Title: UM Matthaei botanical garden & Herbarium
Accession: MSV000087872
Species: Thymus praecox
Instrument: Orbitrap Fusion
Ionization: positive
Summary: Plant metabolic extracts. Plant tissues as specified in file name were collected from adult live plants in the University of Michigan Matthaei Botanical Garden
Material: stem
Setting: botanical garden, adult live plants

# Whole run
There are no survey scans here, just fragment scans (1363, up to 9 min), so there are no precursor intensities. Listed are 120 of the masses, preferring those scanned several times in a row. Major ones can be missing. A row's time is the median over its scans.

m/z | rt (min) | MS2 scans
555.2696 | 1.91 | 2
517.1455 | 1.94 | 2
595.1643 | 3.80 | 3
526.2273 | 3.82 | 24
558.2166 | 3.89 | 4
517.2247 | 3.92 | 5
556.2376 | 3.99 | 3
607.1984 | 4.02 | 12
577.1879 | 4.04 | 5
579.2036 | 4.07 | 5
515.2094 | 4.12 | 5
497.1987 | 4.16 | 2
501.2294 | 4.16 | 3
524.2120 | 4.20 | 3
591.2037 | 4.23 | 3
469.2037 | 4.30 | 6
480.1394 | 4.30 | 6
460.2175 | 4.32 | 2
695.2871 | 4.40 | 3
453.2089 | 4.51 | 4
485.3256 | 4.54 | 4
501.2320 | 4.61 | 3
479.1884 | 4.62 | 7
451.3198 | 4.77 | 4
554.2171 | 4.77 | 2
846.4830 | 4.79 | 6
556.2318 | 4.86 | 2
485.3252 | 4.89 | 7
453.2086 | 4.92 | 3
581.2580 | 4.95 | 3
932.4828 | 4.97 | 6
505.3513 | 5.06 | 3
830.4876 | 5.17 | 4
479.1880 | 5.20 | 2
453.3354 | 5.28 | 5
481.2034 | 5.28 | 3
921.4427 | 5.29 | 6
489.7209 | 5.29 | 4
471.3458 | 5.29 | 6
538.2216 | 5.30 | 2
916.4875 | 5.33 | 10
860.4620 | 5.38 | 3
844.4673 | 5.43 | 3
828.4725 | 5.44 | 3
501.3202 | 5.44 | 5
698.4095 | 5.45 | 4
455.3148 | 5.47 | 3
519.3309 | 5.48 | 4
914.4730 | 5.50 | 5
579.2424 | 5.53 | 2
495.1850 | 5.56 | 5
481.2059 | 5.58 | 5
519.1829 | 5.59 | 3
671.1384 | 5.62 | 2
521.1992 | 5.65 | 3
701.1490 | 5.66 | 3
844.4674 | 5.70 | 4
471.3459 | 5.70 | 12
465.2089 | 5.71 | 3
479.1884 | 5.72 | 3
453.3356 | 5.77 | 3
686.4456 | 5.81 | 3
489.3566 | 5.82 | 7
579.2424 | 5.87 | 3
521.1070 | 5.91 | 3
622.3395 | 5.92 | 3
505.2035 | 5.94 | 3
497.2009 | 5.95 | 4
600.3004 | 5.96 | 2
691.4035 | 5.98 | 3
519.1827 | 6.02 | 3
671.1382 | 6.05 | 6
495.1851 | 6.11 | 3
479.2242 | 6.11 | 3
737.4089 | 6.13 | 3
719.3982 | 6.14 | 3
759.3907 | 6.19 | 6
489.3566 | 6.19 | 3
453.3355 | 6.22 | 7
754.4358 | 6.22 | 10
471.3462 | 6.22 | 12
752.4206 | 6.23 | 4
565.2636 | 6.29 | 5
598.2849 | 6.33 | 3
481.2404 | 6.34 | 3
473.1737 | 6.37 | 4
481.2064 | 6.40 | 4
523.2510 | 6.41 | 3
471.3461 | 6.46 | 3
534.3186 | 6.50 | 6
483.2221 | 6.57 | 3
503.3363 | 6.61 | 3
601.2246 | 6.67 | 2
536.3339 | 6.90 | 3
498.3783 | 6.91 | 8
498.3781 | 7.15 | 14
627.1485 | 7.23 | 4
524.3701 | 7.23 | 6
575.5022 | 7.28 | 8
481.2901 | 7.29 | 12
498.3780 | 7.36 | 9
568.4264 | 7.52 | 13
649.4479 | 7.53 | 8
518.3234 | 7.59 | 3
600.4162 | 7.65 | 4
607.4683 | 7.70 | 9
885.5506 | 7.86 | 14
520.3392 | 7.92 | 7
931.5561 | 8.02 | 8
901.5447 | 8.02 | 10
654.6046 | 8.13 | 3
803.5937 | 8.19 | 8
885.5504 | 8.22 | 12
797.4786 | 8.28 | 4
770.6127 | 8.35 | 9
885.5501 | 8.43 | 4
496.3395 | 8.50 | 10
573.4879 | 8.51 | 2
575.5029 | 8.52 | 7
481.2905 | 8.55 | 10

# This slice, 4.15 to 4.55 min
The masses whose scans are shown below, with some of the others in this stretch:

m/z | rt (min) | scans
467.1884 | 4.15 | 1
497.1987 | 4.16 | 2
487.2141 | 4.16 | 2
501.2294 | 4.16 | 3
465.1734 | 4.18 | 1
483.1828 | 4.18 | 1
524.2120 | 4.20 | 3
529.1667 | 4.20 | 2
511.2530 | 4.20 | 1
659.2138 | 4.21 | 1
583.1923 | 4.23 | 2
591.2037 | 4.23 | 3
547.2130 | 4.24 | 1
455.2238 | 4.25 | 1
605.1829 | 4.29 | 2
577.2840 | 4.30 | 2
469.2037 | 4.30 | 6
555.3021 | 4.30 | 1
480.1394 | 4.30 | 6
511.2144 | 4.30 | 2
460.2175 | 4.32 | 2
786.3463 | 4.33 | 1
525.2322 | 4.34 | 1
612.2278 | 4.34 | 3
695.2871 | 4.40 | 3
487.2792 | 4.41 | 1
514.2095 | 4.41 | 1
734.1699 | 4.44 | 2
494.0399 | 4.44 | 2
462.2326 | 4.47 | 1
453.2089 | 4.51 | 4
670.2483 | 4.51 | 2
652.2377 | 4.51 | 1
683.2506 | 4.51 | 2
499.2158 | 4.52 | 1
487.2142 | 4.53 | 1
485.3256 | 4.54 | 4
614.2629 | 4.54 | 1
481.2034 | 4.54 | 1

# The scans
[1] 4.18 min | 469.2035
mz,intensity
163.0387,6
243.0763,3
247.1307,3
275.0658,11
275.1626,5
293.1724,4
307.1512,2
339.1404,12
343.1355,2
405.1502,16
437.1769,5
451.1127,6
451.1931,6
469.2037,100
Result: C21H34NaO10+; most likely C21H34O10 as [M+Na]+. No structure assigned. This scan alone may not settle the call. Confidence 0.81.
Fragment ions: m/z 163.0387 C9H7O3+; m/z 247.1307 C13H20NaO3+; m/z 293.1724 C15H26NaO4+ (loss of C6H8O6); m/z 307.1512 C15H24NaO5+ (loss of C6H10O5); m/z 339.1404 C15H24NaO7+ (loss of C6H10O3); m/z 343.1355 C14H24NaO8+ (loss of C7H10O2); m/z 437.1769 C20H30NaO9+ (loss of CH4O); m/z 451.1931 C21H32NaO9+ (loss of H2O); m/z 469.2037 C21H34NaO10+ (precursor)

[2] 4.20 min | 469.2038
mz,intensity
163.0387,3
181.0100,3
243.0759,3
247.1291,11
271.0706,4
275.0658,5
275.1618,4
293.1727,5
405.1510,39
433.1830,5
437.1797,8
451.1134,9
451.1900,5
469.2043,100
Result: Tentative composition C21H34NaO10+. Confidence 0.61.
Fragment ions: m/z 163.0387 C9H7O3+; m/z 181.0100 C6H6NaO5+; m/z 247.1291 C13H20NaO3+; m/z 275.1618 C15H24NaO3+ (loss of C6H10O7); m/z 293.1727 C15H26NaO4+ (loss of C6H8O6); m/z 437.1797 C20H30NaO9+ (loss of CH4O); m/z 469.2043 C21H34NaO10+ (precursor)

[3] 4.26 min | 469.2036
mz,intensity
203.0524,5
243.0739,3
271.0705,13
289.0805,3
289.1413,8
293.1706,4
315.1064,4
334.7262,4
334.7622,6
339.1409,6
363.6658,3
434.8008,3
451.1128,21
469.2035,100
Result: The ion is C21H34NaO10+. This scan alone may not settle the call.

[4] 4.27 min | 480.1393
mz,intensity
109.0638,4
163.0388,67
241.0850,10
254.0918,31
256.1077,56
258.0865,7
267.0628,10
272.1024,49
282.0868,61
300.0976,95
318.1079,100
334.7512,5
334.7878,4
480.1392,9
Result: Tentative composition C24H22N3O8+. Confidence 0.51.
Fragment ions: m/z 109.0638 C7H9O+; m/z 163.0388 C9H7O3+; m/z 241.0850 C15H13O3+; m/z 254.0918 C14H12N3O2+; m/z 256.1077 C14H14N3O2+; m/z 258.0865 C13H12N3O3+; m/z 267.0628 C14H9N3O3+•; m/z 272.1024 C14H14N3O3+; m/z 282.0868 C15H12N3O3+ (loss of C9H10O5); m/z 300.0976 C15H14N3O4+ (loss of C9H8O4); m/z 318.1079 C15H16N3O5+ (loss of C9H6O3); m/z 480.1392 C24H22N3O8+ (precursor)

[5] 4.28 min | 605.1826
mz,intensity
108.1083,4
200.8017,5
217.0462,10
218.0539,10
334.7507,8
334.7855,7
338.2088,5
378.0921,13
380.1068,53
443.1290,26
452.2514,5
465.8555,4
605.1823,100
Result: C27H34NaO14+; most likely C27H34O14 as [M+Na]+. No structure assigned. Confidence 0.91.
Fragment ions: m/z 217.0462 C10H10NaO4+; m/z 218.0539 C10H11NaO4+•; m/z 380.1068 C16H21NaO9+•; m/z 443.1290 C21H24NaO9+ (loss of C6H10O5); m/z 605.1823 C27H34NaO14+ (precursor)
Ranked candidates for C27H34O14 [M+Na]+: COc1cc(C(=O)C(CO)Oc2c(OC)cc(C=CCO)cc2OC2OC(CO)C(O)C(O)C2O)cc(OC)c1O (in silico) (11%); COc1cc(C=CCO)cc2c1OC(CO)C(c1cc(OC)c(OC3OC(CO)C(O)C(O)C3O)c(OC)c1O)O2 (in silico) (4%); other (85%)

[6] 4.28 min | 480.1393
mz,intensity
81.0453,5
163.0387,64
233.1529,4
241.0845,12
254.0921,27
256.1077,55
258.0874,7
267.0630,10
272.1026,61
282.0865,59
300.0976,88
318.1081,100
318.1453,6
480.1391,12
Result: Tentative composition C24H22N3O8+. Confidence 0.51.
Fragment ions: m/z 81.0453 C4H5N2+; m/z 163.0387 C9H7O3+; m/z 254.0921 C14H12N3O2+; m/z 256.1077 C14H14N3O2+; m/z 258.0874 C13H12N3O3+; m/z 272.1026 C14H14N3O3+; m/z 282.0865 C15H12N3O3+ (loss of C9H10O5); m/z 300.0976 C15H14N3O4+ (loss of C9H8O4); m/z 318.1081 C15H16N3O5+ (loss of C9H6O3); m/z 480.1391 C24H22N3O8+ (precursor)

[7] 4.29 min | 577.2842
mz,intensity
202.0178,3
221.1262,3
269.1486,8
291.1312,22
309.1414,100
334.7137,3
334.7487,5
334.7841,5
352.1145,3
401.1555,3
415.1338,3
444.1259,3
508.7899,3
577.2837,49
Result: Tentative composition C27H45O13+. This scan alone may not settle the call. Some main peaks are unassigned, so the spectrum may be mixed.

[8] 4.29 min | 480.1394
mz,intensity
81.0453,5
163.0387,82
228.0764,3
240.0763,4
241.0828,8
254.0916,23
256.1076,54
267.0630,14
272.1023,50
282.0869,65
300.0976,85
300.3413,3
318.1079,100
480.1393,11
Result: Tentative composition C24H22N3O8+. Confidence 0.51.
Fragment ions: m/z 81.0453 C4H5N2+; m/z 163.0387 C9H7O3+; m/z 241.0828 C10H13N2O5+; m/z 254.0916 C14H12N3O2+; m/z 256.1076 C14H14N3O2+; m/z 267.0630 C14H9N3O3+•; m/z 272.1023 C14H14N3O3+; m/z 282.0869 C15H12N3O3+ (loss of C9H10O5); m/z 300.0976 C15H14N3O4+ (loss of C9H8O4); m/z 318.1079 C15H16N3O5+ (loss of C9H6O3); m/z 480.1393 C24H22N3O8+ (precursor)

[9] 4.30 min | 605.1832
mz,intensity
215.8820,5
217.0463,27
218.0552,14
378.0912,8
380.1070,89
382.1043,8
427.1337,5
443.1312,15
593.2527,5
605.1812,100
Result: C27H34NaO14+; most likely C27H34O14 as [M+Na]+. No structure assigned. Confidence 0.95.
Fragment ions: m/z 217.0463 C10H10NaO4+; m/z 218.0552 C10H11NaO4+•; m/z 380.1070 C16H21NaO9+•; m/z 427.1337 C21H24NaO8+ (loss of C6H10O6); m/z 443.1312 C21H24NaO9+ (loss of C6H10O5); m/z 605.1812 C27H34NaO14+ (precursor)
Ranked candidates for C27H34O14 [M+Na]+: COc1cc(C(=O)C(CO)Oc2c(OC)cc(C=CCO)cc2OC2OC(CO)C(O)C(O)C2O)cc(OC)c1O (in silico) (11%); COc1cc(C=CCO)cc2c1OC(CO)C(c1cc(OC)c(OC3OC(CO)C(O)C(O)C3O)c(OC)c1O)O2 (in silico) (4%); other (85%)

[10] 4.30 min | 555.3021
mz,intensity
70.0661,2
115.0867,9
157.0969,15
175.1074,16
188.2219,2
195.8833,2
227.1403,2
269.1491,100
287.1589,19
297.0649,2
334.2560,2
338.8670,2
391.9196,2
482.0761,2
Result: Tentative composition C25H47O13+. This scan alone may not settle the call. Some main peaks are unassigned, so the spectrum may be mixed.

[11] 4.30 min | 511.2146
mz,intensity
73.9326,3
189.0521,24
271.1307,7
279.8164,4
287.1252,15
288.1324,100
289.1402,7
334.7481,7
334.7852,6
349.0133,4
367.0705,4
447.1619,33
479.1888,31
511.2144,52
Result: Mass differences fit CH4O to 479.1888. Tentative formulas, best first: C23H36NaO11+, score 0.58; C18H40O14P+, score 0.16. If right, neutral C23H36O11, [M+Na]+. If C23H36NaO11+: peaks explained: 479.1888 C22H32NaO10+, 289.1402 C15H22NaO4+, 287.1252 C15H20NaO4+, 271.1307 C15H20NaO3+, 189.0521 C9H10NaO3+. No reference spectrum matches.

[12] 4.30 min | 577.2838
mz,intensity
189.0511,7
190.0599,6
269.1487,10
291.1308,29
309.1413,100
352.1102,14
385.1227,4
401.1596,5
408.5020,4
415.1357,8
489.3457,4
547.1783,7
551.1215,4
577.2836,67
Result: Tentative composition C27H45O13+. This scan alone may not settle the call. Some main peaks are unassigned, so the spectrum may be mixed.

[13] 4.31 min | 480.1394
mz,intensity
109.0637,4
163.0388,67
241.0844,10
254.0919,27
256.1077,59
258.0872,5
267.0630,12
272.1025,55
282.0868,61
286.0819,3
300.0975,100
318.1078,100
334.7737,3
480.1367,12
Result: Tentative composition C24H22N3O8+. Confidence 0.51.
Fragment ions: m/z 163.0388 C9H7O3+; m/z 254.0919 C14H12N3O2+; m/z 256.1077 C14H14N3O2+; m/z 258.0872 C13H12N3O3+; m/z 267.0630 C14H9N3O3+•; m/z 272.1025 C14H14N3O3+; m/z 282.0868 C15H12N3O3+ (loss of C9H10O5); m/z 300.0975 C15H14N3O4+ (loss of C9H8O4); m/z 318.1078 C15H16N3O5+ (loss of C9H6O3); m/z 480.1367 C24H22N3O8+ (precursor)

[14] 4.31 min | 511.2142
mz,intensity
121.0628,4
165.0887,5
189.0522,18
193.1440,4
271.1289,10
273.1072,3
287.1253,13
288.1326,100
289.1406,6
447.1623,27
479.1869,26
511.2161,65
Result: Mass differences fit CH4O to 479.1869. Tentative formulas, best first: C23H36NaO11+, score 0.29. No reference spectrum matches.

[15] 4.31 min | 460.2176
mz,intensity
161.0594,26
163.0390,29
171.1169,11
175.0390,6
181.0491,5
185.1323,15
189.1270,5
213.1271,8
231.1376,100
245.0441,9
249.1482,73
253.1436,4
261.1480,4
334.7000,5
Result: C21H34NO10+; most likely C21H30O10 as [M+NH4]+. No structure assigned. Confidence 0.97.
Fragment ions: m/z 161.0594 C10H9O2+; m/z 163.0390 C9H7O3+; m/z 171.1169 C13H15+; m/z 175.0390 C10H7O3+; m/z 181.0491 C9H9O4+; m/z 185.1323 C14H17+; m/z 189.1270 C13H17O+; m/z 213.1271 C15H17O+; m/z 231.1376 C15H19O2+; m/z 245.0441 C13H9O5+; m/z 249.1482 C15H21O3+; m/z 253.1436 C14H21O4+; m/z 261.1480 C16H21O3+ (loss of C5H13NO7)

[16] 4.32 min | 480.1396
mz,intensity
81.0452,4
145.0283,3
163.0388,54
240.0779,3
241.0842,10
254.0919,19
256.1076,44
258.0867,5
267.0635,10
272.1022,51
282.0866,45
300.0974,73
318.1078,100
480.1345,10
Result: Tentative composition C24H22N3O8+. Confidence 0.51.
Fragment ions: m/z 163.0388 C9H7O3+; m/z 254.0919 C14H12N3O2+; m/z 256.1076 C14H14N3O2+; m/z 258.0867 C13H12N3O3+; m/z 272.1022 C14H14N3O3+; m/z 282.0866 C15H12N3O3+ (loss of C9H10O5); m/z 300.0974 C15H14N3O4+ (loss of C9H8O4); m/z 318.1078 C15H16N3O5+ (loss of C9H6O3); m/z 480.1345 C24H22N3O8+ (precursor)

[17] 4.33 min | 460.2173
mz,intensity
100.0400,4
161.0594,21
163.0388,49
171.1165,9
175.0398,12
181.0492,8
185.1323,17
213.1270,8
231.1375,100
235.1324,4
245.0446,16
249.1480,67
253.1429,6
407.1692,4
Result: C21H34NO10+; most likely C21H30O10 as [M+NH4]+. No structure assigned. Confidence 0.98.
Fragment ions: m/z 161.0594 C10H9O2+; m/z 163.0388 C9H7O3+; m/z 171.1165 C13H15+; m/z 181.0492 C9H9O4+; m/z 185.1323 C14H17+; m/z 213.1270 C15H17O+; m/z 231.1375 C15H19O2+; m/z 235.1324 C14H19O3+; m/z 245.0446 C13H9O5+; m/z 249.1480 C15H21O3+; m/z 253.1429 C14H21O4+

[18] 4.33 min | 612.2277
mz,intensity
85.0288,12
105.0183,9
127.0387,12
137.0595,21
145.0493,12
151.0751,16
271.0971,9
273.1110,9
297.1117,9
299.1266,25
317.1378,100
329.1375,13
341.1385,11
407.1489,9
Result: Tentative composition C28H38NO14+. Confidence 0.51.
Fragment ions: m/z 85.0288 C4H5O2+; m/z 105.0183 C3H5O4+; m/z 127.0387 C6H7O3+; m/z 137.0595 C8H9O2+; m/z 145.0493 C6H9O4+; m/z 151.0751 C9H11O2+; m/z 271.0971 C16H15O4+; m/z 273.1110 C16H17O4+; m/z 297.1117 C18H17O4+; m/z 299.1266 C18H19O4+; m/z 317.1378 C18H21O5+; m/z 329.1375 C19H21O5+; m/z 341.1385 C20H21O5+

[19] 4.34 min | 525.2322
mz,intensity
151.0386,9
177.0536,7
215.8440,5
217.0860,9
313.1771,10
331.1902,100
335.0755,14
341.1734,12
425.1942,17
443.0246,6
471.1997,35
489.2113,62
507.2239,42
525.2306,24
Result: Tentative composition C26H37O11+. Confidence 0.69.
Fragment ions: m/z 151.0386 C8H7O3+; m/z 177.0536 C10H9O3+; m/z 217.0860 C13H13O3+; m/z 331.1902 C20H27O4+ (loss of C6H10O7); m/z 335.0755 C16H15O8+ (loss of C10H22O3); m/z 341.1734 C21H25O4+ (loss of C5H12O7); m/z 425.1942 C25H29O6+; m/z 471.1997 C26H31O8+ (loss of 3 H2O); m/z 489.2113 C26H33O9+ (loss of 2 H2O); m/z 507.2239 C26H35O10+ (loss of H2O); m/z 525.2306 C26H37O11+ (precursor)

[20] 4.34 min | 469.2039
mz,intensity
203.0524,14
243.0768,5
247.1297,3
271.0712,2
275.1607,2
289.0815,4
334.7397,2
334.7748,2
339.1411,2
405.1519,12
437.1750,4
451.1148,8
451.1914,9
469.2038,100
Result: C21H34NaO10+; most likely C21H34O10 as [M+Na]+. No structure assigned. Confidence 0.85.
Fragment ions: m/z 203.0524 C6H12NaO6+; m/z 247.1297 C13H20NaO3+; m/z 275.1607 C15H24NaO3+ (loss of C6H10O7); m/z 339.1411 C15H24NaO7+ (loss of C6H10O3); m/z 451.1914 C21H32NaO9+ (loss of H2O); m/z 469.2038 C21H34NaO10+ (precursor)

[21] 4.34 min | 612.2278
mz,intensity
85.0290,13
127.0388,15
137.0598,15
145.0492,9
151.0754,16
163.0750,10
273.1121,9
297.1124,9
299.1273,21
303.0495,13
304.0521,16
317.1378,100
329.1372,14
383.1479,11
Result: Tentative composition C28H38NO14+. Confidence 0.51.
Fragment ions: m/z 85.0290 C4H5O2+; m/z 127.0388 C6H7O3+; m/z 137.0598 C8H9O2+; m/z 145.0492 C6H9O4+; m/z 151.0754 C9H11O2+; m/z 163.0750 C10H11O2+; m/z 273.1121 C16H17O4+; m/z 297.1124 C18H17O4+; m/z 299.1273 C18H19O4+; m/z 303.0495 C15H11O7+; m/z 317.1378 C18H21O5+; m/z 329.1372 C19H21O5+; m/z 383.1479 C22H23O6+

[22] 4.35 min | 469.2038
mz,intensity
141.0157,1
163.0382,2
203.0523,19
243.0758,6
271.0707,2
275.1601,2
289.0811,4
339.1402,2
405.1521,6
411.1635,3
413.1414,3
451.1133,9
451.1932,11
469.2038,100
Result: C21H34NaO10+; most likely C21H34O10 as [M+Na]+. No structure assigned. Confidence 0.86.
Fragment ions: m/z 141.0157 C4H6NaO4+; m/z 163.0382 C9H7O3+; m/z 203.0523 C6H12NaO6+; m/z 275.1601 C15H24NaO3+ (loss of C6H10O7); m/z 339.1402 C15H24NaO7+ (loss of C6H10O3); m/z 413.1414 C17H26NaO10+ (loss of C4H8); m/z 451.1932 C21H32NaO9+ (loss of H2O); m/z 469.2038 C21H34NaO10+ (precursor)

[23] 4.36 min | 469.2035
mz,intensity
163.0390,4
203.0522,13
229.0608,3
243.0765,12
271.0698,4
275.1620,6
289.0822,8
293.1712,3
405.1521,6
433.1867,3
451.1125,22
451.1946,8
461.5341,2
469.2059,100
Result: C21H34NaO10+; most likely C21H34O10 as [M+Na]+. No structure assigned. Confidence 0.85.
Fragment ions: m/z 163.0390 C9H7O3+; m/z 203.0522 C6H12NaO6+; m/z 275.1620 C15H24NaO3+ (loss of C6H10O7); m/z 293.1712 C15H26NaO4+ (loss of C6H8O6); m/z 451.1946 C21H32NaO9+ (loss of H2O); m/z 469.2059 C21H34NaO10+ (precursor)

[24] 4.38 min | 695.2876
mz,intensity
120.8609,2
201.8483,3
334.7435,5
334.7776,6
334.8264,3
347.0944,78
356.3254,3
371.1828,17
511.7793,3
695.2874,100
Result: Tentative composition C32H48NaO15+. Confidence 0.84.
Fragment ions: m/z 347.0944 C12H20NaO10+; m/z 371.1828 C20H28NaO5+; m/z 695.2874 C32H48NaO15+ (precursor)

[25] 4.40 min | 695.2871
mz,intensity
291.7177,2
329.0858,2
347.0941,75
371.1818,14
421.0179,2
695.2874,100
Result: Tentative composition C32H48NaO15+. Confidence 0.83.
Fragment ions: m/z 347.0941 C12H20NaO10+; m/z 371.1818 C20H28NaO5+; m/z 695.2874 C32H48NaO15+ (precursor)

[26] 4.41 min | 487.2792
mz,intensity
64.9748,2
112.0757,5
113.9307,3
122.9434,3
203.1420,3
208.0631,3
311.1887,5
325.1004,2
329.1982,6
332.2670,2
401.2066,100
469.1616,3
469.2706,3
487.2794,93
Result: Tentative formulas, best first: C27H39N2O6+, score 0.52. If right, neutral C27H38N2O6, [M+H]+. If C27H39N2O6+: assigned ions: 401.2066 C22H29N2O5+, 112.0757 C6H10NO+. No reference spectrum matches.

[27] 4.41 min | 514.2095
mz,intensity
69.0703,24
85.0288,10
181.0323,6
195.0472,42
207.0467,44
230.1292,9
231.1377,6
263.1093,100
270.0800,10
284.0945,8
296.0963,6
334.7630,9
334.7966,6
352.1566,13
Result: Mass differences fit C6H10O5 to 352.1566. Small ions: 85.0288 C4H5O2+, 69.0703 C5H9+. Tentative formulas, best first: C24H36NO9S+, score 0.36. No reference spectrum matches.

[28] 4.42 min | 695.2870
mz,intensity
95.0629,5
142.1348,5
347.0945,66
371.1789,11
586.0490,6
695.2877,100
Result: Tentative composition C32H48NaO15+. Confidence 0.71.
Fragment ions: m/z 347.0945 C12H20NaO10+; m/z 371.1789 C29H23+; m/z 695.2877 C32H48NaO15+ (precursor)

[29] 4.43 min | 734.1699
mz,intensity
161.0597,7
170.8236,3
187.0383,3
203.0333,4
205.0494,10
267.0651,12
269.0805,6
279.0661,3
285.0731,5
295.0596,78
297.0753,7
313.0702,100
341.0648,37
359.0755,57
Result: Tentative formulas, best first: C34H33NNaO16+, score 0.21; C36H32NO16+, score 0.17; C40H32NO11S+, score 0.15. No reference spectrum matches.

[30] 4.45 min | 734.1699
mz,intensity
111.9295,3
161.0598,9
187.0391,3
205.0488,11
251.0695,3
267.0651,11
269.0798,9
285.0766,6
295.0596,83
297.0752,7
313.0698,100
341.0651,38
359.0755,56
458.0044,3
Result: Tentative formulas, best first: C40H32NO11S+, score 0.38; C36H32NO16+, score 0.18. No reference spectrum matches.

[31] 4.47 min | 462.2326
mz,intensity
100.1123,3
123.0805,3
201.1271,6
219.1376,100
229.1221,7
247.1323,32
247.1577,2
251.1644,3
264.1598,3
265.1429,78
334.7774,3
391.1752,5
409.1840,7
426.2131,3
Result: C21H36NO10+; most likely C21H32O10 as [M+NH4]+. No structure assigned. Confidence 0.93.
Fragment ions: m/z 201.1271 C14H17O+; m/z 219.1376 C14H19O2+; m/z 229.1221 C15H17O2+; m/z 247.1323 C15H19O3+; m/z 265.1429 C15H21O4+ (loss of C6H15NO6); m/z 391.1752 C21H27O7+; m/z 409.1840 C21H29O8+ (loss of 2 H2O + NH3)

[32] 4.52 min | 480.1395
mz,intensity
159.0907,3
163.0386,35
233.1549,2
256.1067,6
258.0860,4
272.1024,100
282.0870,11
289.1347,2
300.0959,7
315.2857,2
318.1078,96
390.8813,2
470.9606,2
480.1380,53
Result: Tentative composition C24H22N3O8+. Confidence 0.51.
Fragment ions: m/z 163.0386 C9H7O3+; m/z 256.1067 C14H14N3O2+; m/z 258.0860 C13H12N3O3+; m/z 272.1024 C14H14N3O3+; m/z 282.0870 C15H12N3O3+ (loss of C9H10O5); m/z 300.0959 C15H14N3O4+ (loss of C9H8O4); m/z 318.1078 C15H16N3O5+ (loss of C9H6O3); m/z 480.1380 C24H22N3O8+ (precursor)

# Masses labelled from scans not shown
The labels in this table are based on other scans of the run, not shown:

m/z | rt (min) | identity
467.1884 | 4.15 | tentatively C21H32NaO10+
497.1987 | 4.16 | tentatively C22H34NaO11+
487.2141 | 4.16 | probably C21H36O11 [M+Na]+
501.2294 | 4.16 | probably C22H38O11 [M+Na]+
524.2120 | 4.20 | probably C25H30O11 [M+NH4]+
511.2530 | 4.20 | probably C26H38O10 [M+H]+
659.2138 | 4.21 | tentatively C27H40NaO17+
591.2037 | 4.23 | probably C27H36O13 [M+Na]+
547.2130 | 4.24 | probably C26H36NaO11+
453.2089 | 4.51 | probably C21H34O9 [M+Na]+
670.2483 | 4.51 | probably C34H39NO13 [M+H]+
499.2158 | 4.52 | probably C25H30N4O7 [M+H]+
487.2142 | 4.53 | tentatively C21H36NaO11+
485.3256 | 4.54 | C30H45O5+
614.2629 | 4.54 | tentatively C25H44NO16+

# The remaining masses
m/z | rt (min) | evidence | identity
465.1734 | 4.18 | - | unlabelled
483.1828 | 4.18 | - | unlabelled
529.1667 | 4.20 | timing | probably [M+Na]+ of the molecule that gives 524.2120 (C25H30O11)
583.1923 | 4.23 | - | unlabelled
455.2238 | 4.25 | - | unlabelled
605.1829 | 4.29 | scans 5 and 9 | probably C27H34O14 [M+Na]+
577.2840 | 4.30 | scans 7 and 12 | tentatively C27H45O13+ (the spectrum may be mixed)
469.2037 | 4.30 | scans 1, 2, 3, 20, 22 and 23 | probably C21H34O10 [M+Na]+
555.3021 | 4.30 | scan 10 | tentatively C25H47O13+ (the spectrum may be mixed)
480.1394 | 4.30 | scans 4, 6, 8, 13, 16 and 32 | tentatively C24H22N3O8+
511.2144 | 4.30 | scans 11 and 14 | unlabelled
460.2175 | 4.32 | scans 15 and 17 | probably C21H30O10 [M+NH4]+
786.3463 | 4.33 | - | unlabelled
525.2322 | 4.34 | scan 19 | tentatively C26H37O11+
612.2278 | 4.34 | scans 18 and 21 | tentatively C28H38NO14+
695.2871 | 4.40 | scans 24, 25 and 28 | tentatively C32H48NaO15+
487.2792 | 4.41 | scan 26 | unlabelled
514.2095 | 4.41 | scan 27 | unlabelled
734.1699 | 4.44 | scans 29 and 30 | unlabelled
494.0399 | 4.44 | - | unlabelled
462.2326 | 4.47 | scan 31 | probably C21H32O10 [M+NH4]+
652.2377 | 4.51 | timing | probably [M+H-H2O]+ of the molecule that gives 670.2483 (C34H39NO13)
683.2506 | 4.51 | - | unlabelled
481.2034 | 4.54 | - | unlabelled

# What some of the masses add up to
- At 4.20 min, 2 masses probably come from one molecule, C25H30O11: 524.2120 [M+NH4]+ and 529.1667 [M+Na]+.
- At 4.51 min, 2 masses probably come from one molecule, C34H39NO13: 670.2483 [M+H]+ and 652.2377 [M+H-H2O]+.